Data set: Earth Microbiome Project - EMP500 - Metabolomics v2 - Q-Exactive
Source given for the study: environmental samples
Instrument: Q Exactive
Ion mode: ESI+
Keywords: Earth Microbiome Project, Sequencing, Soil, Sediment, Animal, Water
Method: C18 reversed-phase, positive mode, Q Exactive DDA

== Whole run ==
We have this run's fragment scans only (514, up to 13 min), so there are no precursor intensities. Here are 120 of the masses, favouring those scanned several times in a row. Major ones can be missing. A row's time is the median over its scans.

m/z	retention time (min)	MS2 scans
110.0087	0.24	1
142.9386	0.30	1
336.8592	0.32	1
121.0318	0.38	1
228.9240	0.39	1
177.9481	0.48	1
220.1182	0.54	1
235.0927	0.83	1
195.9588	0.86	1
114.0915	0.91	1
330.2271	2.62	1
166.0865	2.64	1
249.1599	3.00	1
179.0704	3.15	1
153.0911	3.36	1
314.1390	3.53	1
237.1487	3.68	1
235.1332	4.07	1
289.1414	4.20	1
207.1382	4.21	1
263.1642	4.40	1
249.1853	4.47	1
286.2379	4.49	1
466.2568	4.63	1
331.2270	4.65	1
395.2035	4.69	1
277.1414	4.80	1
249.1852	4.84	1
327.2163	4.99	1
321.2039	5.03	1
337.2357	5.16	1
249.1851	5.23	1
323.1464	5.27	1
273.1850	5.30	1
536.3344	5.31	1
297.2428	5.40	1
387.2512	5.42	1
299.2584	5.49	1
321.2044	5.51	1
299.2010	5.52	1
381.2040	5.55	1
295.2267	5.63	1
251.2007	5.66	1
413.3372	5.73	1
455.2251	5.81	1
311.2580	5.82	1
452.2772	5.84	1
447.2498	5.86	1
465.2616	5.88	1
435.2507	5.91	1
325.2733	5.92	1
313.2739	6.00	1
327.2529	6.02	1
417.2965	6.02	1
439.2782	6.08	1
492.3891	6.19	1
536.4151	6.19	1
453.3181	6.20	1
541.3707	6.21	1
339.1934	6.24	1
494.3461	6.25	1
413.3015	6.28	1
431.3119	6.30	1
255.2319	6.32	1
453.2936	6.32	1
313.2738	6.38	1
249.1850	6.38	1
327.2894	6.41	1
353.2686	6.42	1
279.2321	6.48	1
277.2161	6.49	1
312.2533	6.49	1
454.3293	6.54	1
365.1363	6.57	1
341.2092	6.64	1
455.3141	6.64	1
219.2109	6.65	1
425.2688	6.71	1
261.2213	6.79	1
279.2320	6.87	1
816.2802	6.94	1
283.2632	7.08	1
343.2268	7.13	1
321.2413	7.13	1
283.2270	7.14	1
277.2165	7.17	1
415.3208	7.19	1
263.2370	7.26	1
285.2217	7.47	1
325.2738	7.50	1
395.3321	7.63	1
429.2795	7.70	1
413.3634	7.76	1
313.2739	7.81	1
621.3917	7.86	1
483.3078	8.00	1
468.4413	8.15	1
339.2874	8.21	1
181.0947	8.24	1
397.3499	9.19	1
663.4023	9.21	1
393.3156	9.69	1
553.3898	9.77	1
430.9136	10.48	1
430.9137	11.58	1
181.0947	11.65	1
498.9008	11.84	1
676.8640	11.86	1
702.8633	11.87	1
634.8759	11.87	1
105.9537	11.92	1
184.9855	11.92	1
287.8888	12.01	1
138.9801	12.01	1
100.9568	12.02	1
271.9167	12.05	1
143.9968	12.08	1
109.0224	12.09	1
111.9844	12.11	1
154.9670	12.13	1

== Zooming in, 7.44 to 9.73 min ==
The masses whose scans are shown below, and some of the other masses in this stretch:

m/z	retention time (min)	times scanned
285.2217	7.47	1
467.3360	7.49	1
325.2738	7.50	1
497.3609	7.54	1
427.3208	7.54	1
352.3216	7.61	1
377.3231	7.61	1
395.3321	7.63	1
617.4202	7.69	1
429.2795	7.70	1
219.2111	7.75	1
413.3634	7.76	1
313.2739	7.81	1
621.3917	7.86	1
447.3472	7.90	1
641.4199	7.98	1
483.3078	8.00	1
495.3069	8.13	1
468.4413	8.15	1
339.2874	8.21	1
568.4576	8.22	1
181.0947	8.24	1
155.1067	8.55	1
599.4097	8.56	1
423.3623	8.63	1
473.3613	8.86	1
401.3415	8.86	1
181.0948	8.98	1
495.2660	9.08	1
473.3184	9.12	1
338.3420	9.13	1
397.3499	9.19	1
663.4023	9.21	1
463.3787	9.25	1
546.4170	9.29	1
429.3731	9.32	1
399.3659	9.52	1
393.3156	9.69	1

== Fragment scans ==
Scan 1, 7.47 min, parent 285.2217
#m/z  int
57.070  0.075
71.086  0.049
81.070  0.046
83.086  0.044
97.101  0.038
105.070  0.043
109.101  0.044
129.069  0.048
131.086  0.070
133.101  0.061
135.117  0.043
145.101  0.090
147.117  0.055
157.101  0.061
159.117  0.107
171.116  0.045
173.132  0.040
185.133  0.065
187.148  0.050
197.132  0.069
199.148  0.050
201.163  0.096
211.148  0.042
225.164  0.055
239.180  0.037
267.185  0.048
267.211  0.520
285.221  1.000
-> Tentatively the lipid FA 20:5 (C20H30O2, [M+H-H2O]+). Confidence 0.51.
Fragment ions:
- 285.221 = C20H29O+ (precursor)
- 267.211 = C20H27+
- 239.180 = C18H23+
- 225.164 = C17H21+
- 211.148 = C16H19+
- 201.163 = C15H21+
- 199.148 = C15H19+
- 197.132 = C15H17+
- 187.148 = C14H19+
- 185.133 = C14H17+
- 173.132 = C13H17+
- 171.116 = C13H15+
- 159.117 = C12H15+
- 157.101 = C12H13+
- 147.117 = C11H15+
- 145.101 = C11H13+
- 135.117 = C10H15+
- 133.101 = C10H13+
- 131.086 = C10H11+
- 129.069 = C10H9+
- 109.101 = C8H13+
- 105.070 = C8H9+
- 97.101 = C7H13+
- 83.086 = C6H11+
- 81.070 = C6H9+
- 71.086 = C5H11+
- 57.070 = C4H9+

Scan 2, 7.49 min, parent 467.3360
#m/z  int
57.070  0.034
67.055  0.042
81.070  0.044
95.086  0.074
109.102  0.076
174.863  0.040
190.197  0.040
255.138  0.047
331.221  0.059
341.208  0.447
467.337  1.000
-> Low-mass fragments fit 109.102 C8H13+, 95.086 C7H11+, 81.070 C6H9+, 67.055 C5H7+, 57.070 C4H9+.

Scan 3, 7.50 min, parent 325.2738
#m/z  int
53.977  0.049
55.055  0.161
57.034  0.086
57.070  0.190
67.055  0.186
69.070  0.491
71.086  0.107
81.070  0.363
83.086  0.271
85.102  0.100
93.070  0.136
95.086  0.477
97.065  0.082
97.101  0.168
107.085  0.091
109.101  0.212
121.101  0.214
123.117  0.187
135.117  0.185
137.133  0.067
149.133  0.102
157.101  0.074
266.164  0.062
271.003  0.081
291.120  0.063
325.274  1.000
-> Composition C20H37O3+; not identified further. Confidence 1.00.
Fragment ions:
- 325.274 = C20H37O3+ (precursor)
- 157.101 = C12H13+
- 149.133 = C11H17+
- 137.133 = C10H17+
- 135.117 = C10H15+
- 123.117 = C9H15+
- 121.101 = C9H13+
- 109.101 = C8H13+
- 107.085 = C8H11+
- 97.101 = C7H13+
- 97.065 = C6H9O+
- 95.086 = C7H11+
- 93.070 = C7H9+
- 85.102 = C6H13+
- 83.086 = C6H11+
- 81.070 = C6H9+
- 71.086 = C5H11+
- 69.070 = C5H9+
- 67.055 = C5H7+
- 57.070 = C4H9+
- 57.034 = C3H5O+
- 55.055 = C4H7+

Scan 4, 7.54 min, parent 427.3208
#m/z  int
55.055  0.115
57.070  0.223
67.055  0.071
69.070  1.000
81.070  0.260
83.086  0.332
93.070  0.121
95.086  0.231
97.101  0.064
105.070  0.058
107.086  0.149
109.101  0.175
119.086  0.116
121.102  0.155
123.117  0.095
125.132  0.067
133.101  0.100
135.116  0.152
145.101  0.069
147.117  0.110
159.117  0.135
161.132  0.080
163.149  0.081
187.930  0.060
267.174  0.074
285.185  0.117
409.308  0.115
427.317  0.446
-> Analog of Ergosterol peroxide (CC(C)C(C)C=CC(C)C1CCC2C1(C)CCC1C23C=CC2(CC(O)CCC12C)OO3); mass difference -2.0157, -H2. That gives C28H42O3 ([M+H]+). Treat the relationship as a lead only.
Fragment ions:
- 427.317 = C28H43O3+ (precursor)
- 267.174 = C19H23O+
- 163.149 = C12H19+
- 161.132 = C12H17+
- 159.117 = C12H15+
- 147.117 = C11H15+
- 145.101 = C11H13+
- 135.116 = C10H15+
- 133.101 = C10H13+
- 123.117 = C9H15+
- 121.102 = C9H13+
- 119.086 = C9H11+
- 109.101 = C8H13+
- 107.086 = C8H11+
- 105.070 = C8H9+
- 97.101 = C7H13+
- 95.086 = C7H11+
- 93.070 = C7H9+
- 83.086 = C6H11+
- 81.070 = C6H9+
- 69.070 = C5H9+
- 67.055 = C5H7+
- 57.070 = C4H9+
- 55.055 = C4H7+

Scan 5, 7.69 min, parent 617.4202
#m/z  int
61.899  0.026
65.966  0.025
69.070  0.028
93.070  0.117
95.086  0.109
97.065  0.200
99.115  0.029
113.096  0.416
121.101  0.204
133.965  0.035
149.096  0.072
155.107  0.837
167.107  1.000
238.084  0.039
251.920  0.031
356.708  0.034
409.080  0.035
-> Candidate ion formulas, none certain: C40H57O5+, score 0.80. If right, neutral C40H56O5, [M+H]+. If C40H57O5+: assigned ions: 167.107 C10H15O2+, 155.107 C9H15O2+, 149.096 C10H13O+, 121.101 C9H13+, 113.096 C7H13O+, 97.065 C6H9O+, 95.086 C7H11+, 93.070 C7H9+.

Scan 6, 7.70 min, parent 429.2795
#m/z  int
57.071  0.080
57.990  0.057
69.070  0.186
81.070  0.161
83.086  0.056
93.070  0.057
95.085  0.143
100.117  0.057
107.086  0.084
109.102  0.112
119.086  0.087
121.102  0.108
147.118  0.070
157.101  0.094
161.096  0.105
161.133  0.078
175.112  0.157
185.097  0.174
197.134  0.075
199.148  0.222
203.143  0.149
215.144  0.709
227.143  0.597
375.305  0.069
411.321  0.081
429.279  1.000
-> Tentative composition C30H37O2+. Another ion of the same compound would help confirm this. Confidence 0.50.
Fragment ions:
- 429.279 = C30H37O2+ (precursor)
- 227.143 = C16H19O+
- 215.144 = C15H19O+
- 203.143 = C14H19O+
- 199.148 = C15H19+
- 185.097 = C13H13O+
- 175.112 = C12H15O+
- 161.133 = C12H17+
- 161.096 = C11H13O+
- 157.101 = C12H13+
- 147.118 = C11H15+
- 121.102 = C9H13+
- 119.086 = C9H11+
- 109.102 = C8H13+
- 107.086 = C8H11+
- 95.085 = C7H11+
- 93.070 = C7H9+
- 83.086 = C6H11+
- 81.070 = C6H9+
- 69.070 = C5H9+
- 57.071 = C4H9+

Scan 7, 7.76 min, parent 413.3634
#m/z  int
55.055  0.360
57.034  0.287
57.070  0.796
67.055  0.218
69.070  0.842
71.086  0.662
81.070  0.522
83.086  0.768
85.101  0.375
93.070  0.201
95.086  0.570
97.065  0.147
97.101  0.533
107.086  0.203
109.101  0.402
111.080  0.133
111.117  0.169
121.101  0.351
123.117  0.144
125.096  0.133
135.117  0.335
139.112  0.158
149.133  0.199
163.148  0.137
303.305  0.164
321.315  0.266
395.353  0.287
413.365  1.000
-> Composition C25H49O4+; not identified further. Confidence 1.00.
Fragment ions:
- 413.365 = C25H49O4+ (precursor)
- 395.353 = C25H47O3+
- 321.315 = C22H41O+
- 303.305 = C22H39+
- 163.148 = C12H19+
- 149.133 = C11H17+
- 139.112 = C9H15O+
- 135.117 = C10H15+
- 125.096 = C8H13O+
- 123.117 = C9H15+
- 121.101 = C9H13+
- 111.117 = C8H15+
- 111.080 = C7H11O+
- 109.101 = C8H13+
- 107.086 = C8H11+
- 97.101 = C7H13+
- 97.065 = C6H9O+
- 95.086 = C7H11+
- 93.070 = C7H9+
- 85.101 = C6H13+
- 83.086 = C6H11+
- 81.070 = C6H9+
- 71.086 = C5H11+
- 69.070 = C5H9+
- 67.055 = C5H7+
- 57.070 = C4H9+
- 57.034 = C3H5O+
- 55.055 = C4H7+

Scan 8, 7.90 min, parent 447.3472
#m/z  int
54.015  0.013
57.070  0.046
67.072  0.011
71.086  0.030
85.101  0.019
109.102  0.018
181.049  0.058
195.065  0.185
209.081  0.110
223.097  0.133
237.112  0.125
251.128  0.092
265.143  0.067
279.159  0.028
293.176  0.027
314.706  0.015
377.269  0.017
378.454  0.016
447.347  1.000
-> Composition C28H47O4+; not identified further. Confidence 0.93.
Fragment ions:
- 447.347 = C28H47O4+ (precursor)
- 377.269 = C23H37O4+
- 279.159 = C16H23O4+
- 265.143 = C15H21O4+
- 251.128 = C14H19O4+
- 237.112 = C13H17O4+
- 223.097 = C12H15O4+
- 209.081 = C11H13O4+
- 195.065 = C10H11O4+
- 181.049 = C9H9O4+
- 109.102 = C8H13+
- 85.101 = C6H13+
- 71.086 = C5H11+
- 57.070 = C4H9+

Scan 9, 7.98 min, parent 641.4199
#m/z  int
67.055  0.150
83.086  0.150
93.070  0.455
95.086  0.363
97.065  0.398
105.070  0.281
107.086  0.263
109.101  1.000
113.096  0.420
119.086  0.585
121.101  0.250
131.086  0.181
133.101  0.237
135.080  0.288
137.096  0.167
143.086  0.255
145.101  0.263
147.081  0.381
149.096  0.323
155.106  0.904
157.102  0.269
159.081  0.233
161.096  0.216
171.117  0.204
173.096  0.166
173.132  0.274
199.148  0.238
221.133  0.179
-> [M+H]+ of C42H56O5; a weak lead is Crassostreaxanthin A acetate, CC(=O)CC1CC(C)C(C)(CC(=O)C(C)=CC=CC(C)=CC=CC=C(C)C=CC=C(C)C#CC2=C(C)CC(OC(C)=O)CC2(C)C)O1 or something close to it. Confidence 0.52.
Candidates, with the chance of each:
- Crassostreaxanthin A acetate, CC(=O)CC1CC(C)C(C)(CC(=O)C(C)=CC=CC(C)=CC=CC=C(C)C=CC=C(C)C#CC2=C(C)CC(OC(C)=O)CC2(C)C)O1 as [M+H]+ (0.41)
- Fucoxanthin, CC(=O)OC1CC(C)(C)C(=C=CC(C)=CC=CC(C)=CC=CC=C(C)C=CC=C(C)C(=O)CC23OC2(C)CC(O)CC3(C)C)C(C)(O)C1 as [M+H-H2O]+ (0.16)
- something else (0.43)
Fragment ions:
- 221.133 = C17H17+
- 199.148 = C15H19+
- 173.132 = C13H17+
- 173.096 = C12H13O+
- 171.117 = C13H15+
- 161.096 = C11H13O+
- 159.081 = C11H11O+
- 157.102 = C12H13+
- 155.106 = C9H15O2+
- 149.096 = C10H13O+
- 147.081 = C10H11O+
- 145.101 = C11H13+
- 143.086 = C11H11+
- 137.096 = C9H13O+
- 135.080 = C9H11O+
- 133.101 = C10H13+
- 131.086 = C10H11+
- 121.101 = C9H13+
- 119.086 = C9H11+
- 113.096 = C7H13O+
- 109.101 = C8H13+
- 107.086 = C8H11+
- 105.070 = C8H9+
- 97.065 = C6H9O+
- 95.086 = C7H11+
- 93.070 = C7H9+
- 83.086 = C6H11+
- 67.055 = C5H7+

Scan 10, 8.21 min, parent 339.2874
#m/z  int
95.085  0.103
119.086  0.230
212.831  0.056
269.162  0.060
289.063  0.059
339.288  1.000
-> Low-mass fragments fit 119.086 C9H11+, 95.085 C7H11+.

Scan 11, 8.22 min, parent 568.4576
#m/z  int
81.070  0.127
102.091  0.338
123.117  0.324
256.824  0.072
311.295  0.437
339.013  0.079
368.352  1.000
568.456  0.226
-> Composition C33H62NO6+; not identified further. Confidence 0.99.
Fragment ions:
- 568.456 = C33H62NO6+ (precursor)
- 368.352 = C23H46NO2+
- 311.295 = C20H39O2+
- 123.117 = C9H15+
- 102.091 = C5H12NO+
- 81.070 = C6H9+

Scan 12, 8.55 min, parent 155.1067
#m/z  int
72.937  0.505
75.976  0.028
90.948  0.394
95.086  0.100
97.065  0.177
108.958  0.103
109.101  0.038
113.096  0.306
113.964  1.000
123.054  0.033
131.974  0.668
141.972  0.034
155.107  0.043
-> Likely formula C9H14O2 ([M+H]+, ion C9H15O2+). Much of the strong signal is not assigned to this ion.

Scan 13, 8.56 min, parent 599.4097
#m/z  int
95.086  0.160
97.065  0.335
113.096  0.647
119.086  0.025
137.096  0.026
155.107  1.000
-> Tentative composition C40H55O4+. Confidence 0.67.
Fragment ions:
- 155.107 = C9H15O2+
- 113.096 = C7H13O+
- 97.065 = C6H9O+
- 95.086 = C7H11+

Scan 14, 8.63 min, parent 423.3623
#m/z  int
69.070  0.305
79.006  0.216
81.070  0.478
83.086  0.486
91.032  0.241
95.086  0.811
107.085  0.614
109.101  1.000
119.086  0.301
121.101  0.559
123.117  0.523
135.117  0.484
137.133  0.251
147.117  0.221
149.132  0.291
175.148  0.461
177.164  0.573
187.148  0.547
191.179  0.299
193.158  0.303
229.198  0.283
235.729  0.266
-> Composition C30H47O+; not identified further. Confidence 0.95.
Fragment ions:
- 193.158 = C13H21O+
- 191.179 = C14H23+
- 187.148 = C14H19+
- 177.164 = C13H21+
- 175.148 = C13H19+
- 149.132 = C11H17+
- 147.117 = C11H15+
- 137.133 = C10H17+
- 135.117 = C10H15+
- 123.117 = C9H15+
- 121.101 = C9H13+
- 119.086 = C9H11+
- 109.101 = C8H13+
- 107.085 = C8H11+
- 95.086 = C7H11+
- 83.086 = C6H11+
- 81.070 = C6H9+
- 69.070 = C5H9+

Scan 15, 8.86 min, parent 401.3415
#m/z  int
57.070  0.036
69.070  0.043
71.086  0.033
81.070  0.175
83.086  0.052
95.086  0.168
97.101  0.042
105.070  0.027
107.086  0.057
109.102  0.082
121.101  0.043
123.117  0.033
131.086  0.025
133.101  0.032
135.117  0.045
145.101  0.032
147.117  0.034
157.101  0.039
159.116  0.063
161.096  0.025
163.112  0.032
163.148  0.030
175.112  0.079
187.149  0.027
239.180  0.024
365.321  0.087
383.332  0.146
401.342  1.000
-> [M+H]+ of 7-Oxocholesterol (C27H44O2); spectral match. CC(C)CCCC(C)C1CCC2C3C(=O)C=C4CC(O)CCC4(C)C3CCC12C.
Fragment ions:
- 401.342 = C27H45O2+ (precursor)
- 383.332 = C27H43O+
- 365.321 = C27H41+
- 187.149 = C14H19+
- 175.112 = C12H15O+
- 163.112 = C11H15O+
- 161.096 = C11H13O+
- 159.116 = C12H15+
- 157.101 = C12H13+
- 147.117 = C11H15+
- 145.101 = C11H13+
- 135.117 = C10H15+
- 133.101 = C10H13+
- 131.086 = C10H11+
- 123.117 = C9H15+
- 121.101 = C9H13+
- 109.102 = C8H13+
- 107.086 = C8H11+
- 105.070 = C8H9+
- 95.086 = C7H11+
- 83.086 = C6H11+
- 81.070 = C6H9+
- 69.070 = C5H9+
- 57.070 = C4H9+

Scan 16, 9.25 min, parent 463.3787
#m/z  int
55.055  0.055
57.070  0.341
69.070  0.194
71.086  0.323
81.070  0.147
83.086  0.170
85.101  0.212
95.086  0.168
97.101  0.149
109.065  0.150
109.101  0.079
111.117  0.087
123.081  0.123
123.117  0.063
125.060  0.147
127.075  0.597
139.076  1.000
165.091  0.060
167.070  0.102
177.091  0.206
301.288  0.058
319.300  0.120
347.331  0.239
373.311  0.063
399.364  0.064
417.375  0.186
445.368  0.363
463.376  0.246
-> Composition C29H51O4+; not identified further. Confidence 0.98.
Fragment ions:
- 463.376 = C29H51O4+ (precursor)
- 445.368 = C29H49O3+
- 373.311 = C25H41O2+
- 347.331 = C24H43O+
- 319.300 = C22H39O+
- 301.288 = C22H37+
- 177.091 = C11H13O2+
- 167.070 = C9H11O3+
- 165.091 = C10H13O2+
- 139.076 = C8H11O2+
- 127.075 = C7H11O2+
- 125.060 = C7H9O2+
- 123.117 = C9H15+
- 123.081 = C8H11O+
- 111.117 = C8H15+
- 109.101 = C8H13+
- 109.065 = C7H9O+
- 97.101 = C7H13+
- 95.086 = C7H11+
- 85.101 = C6H13+
- 83.086 = C6H11+
- 81.070 = C6H9+
- 71.086 = C5H11+
- 69.070 = C5H9+
- 57.070 = C4H9+
- 55.055 = C4H7+

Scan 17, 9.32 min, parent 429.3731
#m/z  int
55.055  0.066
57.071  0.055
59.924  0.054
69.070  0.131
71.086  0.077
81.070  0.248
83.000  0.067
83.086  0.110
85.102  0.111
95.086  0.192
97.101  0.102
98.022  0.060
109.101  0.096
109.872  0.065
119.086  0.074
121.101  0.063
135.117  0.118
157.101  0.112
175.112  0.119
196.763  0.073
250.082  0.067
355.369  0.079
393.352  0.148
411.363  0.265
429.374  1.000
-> Composition C29H49O2+; not identified further. Confidence 0.99.
Fragment ions:
- 429.374 = C29H49O2+ (precursor)
- 411.363 = C29H47O+
- 393.352 = C29H45+
- 175.112 = C12H15O+
- 157.101 = C12H13+
- 135.117 = C10H15+
- 121.101 = C9H13+
- 119.086 = C9H11+
- 109.101 = C8H13+
- 97.101 = C7H13+
- 95.086 = C7H11+
- 85.102 = C6H13+
- 83.086 = C6H11+
- 81.070 = C6H9+
- 71.086 = C5H11+
- 69.070 = C5H9+
- 57.071 = C4H9+
- 55.055 = C4H7+

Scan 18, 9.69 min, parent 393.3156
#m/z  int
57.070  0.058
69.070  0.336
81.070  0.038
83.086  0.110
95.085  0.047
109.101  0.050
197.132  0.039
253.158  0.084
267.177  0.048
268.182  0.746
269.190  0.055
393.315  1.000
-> Composition C28H41O+; not identified further. Confidence 0.91.
Fragment ions:
- 393.315 = C28H41O+ (precursor)
- 269.190 = C19H25O+
- 268.182 = C19H24O+•
- 197.132 = C15H17+
- 109.101 = C8H13+
- 95.085 = C7H11+
- 83.086 = C6H11+
- 81.070 = C6H9+
- 69.070 = C5H9+
- 57.070 = C4H9+

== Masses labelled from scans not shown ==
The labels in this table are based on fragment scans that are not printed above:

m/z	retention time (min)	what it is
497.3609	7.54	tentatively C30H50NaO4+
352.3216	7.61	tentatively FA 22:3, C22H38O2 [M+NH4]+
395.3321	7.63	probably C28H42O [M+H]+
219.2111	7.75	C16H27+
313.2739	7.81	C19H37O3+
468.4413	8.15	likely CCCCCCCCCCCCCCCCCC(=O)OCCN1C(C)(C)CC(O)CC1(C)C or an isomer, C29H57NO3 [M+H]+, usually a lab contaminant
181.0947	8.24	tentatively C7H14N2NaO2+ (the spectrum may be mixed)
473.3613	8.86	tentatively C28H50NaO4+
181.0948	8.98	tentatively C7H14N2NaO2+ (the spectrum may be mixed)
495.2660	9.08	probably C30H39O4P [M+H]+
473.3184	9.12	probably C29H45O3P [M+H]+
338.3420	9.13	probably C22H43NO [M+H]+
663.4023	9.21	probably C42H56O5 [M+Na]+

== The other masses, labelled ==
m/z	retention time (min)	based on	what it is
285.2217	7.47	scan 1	tentatively FA 20:5, C20H30O2 [M+H-H2O]+
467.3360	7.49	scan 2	unknown
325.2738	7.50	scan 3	C20H37O3+
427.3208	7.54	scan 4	probably C28H42O3 [M+H]+
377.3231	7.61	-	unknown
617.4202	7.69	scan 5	unknown
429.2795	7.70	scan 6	tentatively C30H37O2+
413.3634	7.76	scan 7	C25H49O4+
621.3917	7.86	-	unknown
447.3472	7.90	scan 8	C28H47O4+
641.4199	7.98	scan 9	tentatively Crassostreaxanthin A acetate or an isomer, C42H56O5 [M+H]+
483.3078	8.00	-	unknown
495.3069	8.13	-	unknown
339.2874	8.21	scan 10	unknown
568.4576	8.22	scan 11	C33H62NO6+
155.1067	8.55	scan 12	probably C9H14O2 [M+H]+ (the spectrum may be mixed)
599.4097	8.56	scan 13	tentatively C40H55O4+
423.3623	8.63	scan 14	C30H47O+
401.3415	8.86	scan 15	putatively 7-Oxocholesterol, C27H44O2 [M+H]+
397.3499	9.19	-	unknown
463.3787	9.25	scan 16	C29H51O4+
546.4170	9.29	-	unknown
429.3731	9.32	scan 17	C29H49O2+
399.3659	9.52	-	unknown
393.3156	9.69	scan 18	C28H41O+